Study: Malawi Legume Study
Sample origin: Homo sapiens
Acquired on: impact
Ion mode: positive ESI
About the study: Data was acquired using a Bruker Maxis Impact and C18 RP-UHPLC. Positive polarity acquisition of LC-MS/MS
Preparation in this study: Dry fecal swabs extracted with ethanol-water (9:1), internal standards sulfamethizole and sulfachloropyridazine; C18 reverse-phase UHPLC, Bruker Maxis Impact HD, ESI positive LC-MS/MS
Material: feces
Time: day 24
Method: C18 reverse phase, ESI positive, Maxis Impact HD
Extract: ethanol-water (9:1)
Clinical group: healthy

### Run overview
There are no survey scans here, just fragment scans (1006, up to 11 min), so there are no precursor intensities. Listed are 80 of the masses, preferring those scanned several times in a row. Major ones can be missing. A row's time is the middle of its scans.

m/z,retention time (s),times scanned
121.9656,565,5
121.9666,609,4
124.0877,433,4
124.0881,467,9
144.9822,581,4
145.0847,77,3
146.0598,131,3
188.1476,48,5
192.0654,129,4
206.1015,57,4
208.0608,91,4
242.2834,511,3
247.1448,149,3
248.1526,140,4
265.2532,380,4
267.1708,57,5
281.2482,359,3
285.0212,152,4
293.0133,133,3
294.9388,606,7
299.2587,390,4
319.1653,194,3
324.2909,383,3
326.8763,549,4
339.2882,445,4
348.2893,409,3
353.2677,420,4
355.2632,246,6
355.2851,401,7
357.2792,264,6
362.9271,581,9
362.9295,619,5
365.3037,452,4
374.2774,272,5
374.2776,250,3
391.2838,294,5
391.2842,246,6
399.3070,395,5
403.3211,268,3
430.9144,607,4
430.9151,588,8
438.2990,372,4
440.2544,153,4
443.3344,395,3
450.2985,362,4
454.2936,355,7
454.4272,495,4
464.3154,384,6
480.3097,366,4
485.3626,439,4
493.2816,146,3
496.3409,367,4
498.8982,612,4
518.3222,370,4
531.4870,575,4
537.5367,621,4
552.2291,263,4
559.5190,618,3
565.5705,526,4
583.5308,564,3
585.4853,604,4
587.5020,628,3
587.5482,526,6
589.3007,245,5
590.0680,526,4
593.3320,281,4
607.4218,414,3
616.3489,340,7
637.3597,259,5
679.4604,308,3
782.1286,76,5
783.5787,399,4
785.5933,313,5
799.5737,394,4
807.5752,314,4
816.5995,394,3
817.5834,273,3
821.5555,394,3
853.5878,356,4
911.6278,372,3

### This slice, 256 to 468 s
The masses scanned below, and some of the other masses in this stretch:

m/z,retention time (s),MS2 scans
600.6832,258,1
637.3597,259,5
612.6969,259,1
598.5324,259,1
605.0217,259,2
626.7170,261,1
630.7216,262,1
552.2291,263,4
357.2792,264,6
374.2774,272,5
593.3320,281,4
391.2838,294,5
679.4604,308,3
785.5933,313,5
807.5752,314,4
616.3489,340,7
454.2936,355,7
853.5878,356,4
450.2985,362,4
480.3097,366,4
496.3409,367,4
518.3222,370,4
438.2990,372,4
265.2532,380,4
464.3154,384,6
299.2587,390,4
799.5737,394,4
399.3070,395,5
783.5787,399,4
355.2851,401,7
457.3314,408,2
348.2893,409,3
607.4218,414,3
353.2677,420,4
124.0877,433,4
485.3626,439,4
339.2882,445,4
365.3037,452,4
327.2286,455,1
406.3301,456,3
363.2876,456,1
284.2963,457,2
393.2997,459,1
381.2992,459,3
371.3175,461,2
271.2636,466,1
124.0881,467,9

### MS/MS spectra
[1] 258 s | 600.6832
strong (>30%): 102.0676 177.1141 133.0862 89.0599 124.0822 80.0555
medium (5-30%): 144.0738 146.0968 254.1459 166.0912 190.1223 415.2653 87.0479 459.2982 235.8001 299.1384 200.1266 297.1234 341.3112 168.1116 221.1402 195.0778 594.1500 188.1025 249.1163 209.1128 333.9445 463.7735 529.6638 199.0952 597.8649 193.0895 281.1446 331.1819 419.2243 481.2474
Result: Low-mass fragments fit 146.0968 C10H12N+, 89.0599 C4H9O2+. Possible markers: 89.0599 (polyethylene glycol unit).

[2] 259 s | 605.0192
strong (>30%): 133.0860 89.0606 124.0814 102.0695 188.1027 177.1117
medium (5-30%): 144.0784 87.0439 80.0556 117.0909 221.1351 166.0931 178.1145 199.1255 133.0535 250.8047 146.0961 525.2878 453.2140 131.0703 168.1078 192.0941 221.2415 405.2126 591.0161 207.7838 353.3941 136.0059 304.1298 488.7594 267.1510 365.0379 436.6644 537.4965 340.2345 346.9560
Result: Low-mass fragments fit 89.0606 C4H9O2+, 87.0439 C4H7O2+. Possible markers: 89.0606 (polyethylene glycol unit).

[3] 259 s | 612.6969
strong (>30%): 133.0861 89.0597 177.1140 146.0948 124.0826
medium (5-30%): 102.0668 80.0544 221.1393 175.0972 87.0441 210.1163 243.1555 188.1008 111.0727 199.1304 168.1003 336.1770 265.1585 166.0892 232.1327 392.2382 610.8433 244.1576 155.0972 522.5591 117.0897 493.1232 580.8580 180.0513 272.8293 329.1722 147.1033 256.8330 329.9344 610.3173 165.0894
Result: Low-mass fragments fit 89.0597 C4H9O2+, 87.0441 C4H7O2+. Possible markers: 89.0597 (polyethylene glycol unit).

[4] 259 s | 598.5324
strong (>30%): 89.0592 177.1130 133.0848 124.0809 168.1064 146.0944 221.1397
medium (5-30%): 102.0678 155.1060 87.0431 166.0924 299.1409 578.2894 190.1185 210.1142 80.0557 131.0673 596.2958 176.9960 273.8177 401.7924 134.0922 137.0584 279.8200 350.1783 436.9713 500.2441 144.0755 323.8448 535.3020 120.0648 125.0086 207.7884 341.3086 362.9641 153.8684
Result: Low-mass fragments fit 120.0648 C4H10NO3+, 89.0592 C4H9O2+, 87.0431 C4H7O2+. Possible markers: 89.0592 (polyethylene glycol unit).

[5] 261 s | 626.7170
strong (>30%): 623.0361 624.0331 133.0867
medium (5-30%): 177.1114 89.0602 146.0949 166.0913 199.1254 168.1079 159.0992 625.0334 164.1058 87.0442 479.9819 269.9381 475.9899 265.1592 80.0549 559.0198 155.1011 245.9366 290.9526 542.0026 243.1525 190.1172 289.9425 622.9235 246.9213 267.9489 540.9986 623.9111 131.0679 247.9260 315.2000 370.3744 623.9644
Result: Low-mass fragments fit 89.0602 C4H9O2+, 87.0442 C4H7O2+. Possible markers: 89.0602 (polyethylene glycol unit).

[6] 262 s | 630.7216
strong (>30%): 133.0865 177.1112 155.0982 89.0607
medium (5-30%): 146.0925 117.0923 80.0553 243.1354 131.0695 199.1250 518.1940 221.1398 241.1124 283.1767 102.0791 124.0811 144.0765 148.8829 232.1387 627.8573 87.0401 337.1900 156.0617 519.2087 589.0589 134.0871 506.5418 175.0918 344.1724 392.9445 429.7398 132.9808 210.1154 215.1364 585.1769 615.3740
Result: Low-mass fragments fit 144.0765 C5H10N3O2+, 117.0923 C6H13O2+, 89.0607 C4H9O2+. Possible markers: 89.0607 (polyethylene glycol unit).

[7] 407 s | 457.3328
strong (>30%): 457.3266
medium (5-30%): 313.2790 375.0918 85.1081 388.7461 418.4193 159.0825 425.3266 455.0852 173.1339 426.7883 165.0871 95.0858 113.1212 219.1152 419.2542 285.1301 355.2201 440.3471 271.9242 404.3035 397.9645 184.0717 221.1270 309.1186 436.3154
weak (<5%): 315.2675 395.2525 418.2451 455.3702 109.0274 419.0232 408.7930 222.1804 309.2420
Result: Ion formula probably C27H46NaO4+. This ion alone may not settle the call.

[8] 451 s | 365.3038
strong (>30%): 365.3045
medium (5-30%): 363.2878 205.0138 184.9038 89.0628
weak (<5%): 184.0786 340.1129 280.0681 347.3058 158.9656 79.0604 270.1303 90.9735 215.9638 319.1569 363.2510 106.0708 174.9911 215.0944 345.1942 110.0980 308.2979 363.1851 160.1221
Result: Ion formula probably C23H41O3+. A better scan would help confirm this.

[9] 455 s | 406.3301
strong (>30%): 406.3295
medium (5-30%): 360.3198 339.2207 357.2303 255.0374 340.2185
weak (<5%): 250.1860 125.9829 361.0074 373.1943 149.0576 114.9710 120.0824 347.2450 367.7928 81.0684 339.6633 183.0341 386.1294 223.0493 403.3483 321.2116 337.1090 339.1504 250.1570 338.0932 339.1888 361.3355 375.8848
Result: Ion formula probably C25H44NO3+. A better scan would help confirm this.

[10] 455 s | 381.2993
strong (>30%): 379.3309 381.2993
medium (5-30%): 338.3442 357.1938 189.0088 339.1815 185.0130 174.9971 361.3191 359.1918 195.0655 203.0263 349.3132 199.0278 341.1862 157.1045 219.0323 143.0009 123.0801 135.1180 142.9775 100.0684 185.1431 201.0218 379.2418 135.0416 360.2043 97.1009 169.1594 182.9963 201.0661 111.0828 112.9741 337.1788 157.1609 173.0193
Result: Ion formula probably C23H41O4+. A better scan would help confirm this. Much of the strong signal is not assigned to this ion.

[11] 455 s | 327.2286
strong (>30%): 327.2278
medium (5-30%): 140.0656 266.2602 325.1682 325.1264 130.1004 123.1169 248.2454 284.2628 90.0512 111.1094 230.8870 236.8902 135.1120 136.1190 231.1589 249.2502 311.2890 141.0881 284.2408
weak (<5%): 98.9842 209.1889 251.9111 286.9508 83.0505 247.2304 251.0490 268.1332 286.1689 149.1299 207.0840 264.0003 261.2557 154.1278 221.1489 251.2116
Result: Ion formula probably C20H32NaO2+. This ion alone may not settle the call.

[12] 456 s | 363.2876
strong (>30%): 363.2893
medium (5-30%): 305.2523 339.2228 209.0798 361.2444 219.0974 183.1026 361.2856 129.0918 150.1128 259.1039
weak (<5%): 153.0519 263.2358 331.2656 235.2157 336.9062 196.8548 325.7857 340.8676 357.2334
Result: Ion formula probably C21H40NaO3+. This ion alone may not settle the call.

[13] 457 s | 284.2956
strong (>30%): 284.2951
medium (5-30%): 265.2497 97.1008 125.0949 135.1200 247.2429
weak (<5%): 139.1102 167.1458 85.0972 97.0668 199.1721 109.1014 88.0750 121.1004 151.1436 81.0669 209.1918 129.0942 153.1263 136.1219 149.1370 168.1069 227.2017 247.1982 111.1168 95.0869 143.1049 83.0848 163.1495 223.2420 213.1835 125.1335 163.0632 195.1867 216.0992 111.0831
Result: Peaks explained: 109.1014 C8H13+, 97.1008 C7H13+. Ion formula probably C18H38NO+.

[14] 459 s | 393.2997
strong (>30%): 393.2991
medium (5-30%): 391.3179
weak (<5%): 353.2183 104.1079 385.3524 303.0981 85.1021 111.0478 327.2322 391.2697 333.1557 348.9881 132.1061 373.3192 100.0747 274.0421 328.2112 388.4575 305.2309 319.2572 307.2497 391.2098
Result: Ion formula probably C24H41O4+. A better scan would help confirm this.

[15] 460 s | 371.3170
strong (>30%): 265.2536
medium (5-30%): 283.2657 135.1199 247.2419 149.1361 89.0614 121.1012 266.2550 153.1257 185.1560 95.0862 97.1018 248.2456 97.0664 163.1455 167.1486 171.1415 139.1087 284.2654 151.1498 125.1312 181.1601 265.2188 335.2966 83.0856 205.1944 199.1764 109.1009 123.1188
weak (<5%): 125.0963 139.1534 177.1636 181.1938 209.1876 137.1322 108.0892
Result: Ion formula C22H43O4+; adduct and structure open. A better scan would help confirm this. Estimated probability 0.92.

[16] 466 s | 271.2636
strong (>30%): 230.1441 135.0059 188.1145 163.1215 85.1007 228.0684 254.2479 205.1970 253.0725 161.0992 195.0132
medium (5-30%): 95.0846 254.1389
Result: Peaks explained: 205.1970 C15H25+, 85.1007 C6H13+. Ion formula probably C17H35O2+.

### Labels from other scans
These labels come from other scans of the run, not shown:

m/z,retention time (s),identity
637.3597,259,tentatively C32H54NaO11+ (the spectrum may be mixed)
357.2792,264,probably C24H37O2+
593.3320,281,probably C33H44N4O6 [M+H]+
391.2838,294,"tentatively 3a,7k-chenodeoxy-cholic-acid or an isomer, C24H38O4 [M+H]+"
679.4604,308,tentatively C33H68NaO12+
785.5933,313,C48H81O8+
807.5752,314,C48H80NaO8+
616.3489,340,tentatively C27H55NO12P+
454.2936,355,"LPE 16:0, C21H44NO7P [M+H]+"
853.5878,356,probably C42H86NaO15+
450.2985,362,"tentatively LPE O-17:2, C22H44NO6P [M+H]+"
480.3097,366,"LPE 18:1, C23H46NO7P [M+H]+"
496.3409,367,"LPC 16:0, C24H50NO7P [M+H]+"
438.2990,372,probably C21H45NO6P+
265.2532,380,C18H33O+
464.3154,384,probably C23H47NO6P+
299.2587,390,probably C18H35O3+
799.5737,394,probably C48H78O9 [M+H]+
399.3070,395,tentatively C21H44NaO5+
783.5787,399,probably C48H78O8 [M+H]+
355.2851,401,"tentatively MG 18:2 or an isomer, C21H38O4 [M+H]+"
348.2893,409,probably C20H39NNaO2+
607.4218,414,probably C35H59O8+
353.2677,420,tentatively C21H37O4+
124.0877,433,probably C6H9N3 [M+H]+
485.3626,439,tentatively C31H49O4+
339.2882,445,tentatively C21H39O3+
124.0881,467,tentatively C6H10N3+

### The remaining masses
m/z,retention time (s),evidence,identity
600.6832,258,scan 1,not assigned
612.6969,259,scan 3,not assigned
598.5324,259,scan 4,not assigned
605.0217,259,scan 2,not assigned
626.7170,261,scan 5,not assigned
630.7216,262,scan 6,not assigned
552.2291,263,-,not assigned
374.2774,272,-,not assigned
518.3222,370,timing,probably [M+Na]+ of the molecule that gives 496.3409 (LPC 16:0)
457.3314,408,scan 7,tentatively C27H46NaO4+
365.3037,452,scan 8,tentatively C23H41O3+
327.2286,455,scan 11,tentatively C20H32NaO2+
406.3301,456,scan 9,tentatively C25H44NO3+
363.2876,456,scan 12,tentatively C21H40NaO3+
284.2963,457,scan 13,tentatively C18H38NO+
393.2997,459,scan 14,tentatively C24H41O4+
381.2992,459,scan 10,tentatively C23H41O4+ (the spectrum may be mixed)
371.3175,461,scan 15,probably C22H43O4+
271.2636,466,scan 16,tentatively C17H35O2+

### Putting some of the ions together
- At 367 s, 2 masses probably come from one molecule, LPC 16:0 (C24H50NO7P): 496.3409 [M+H]+ and 518.3222 [M+Na]+.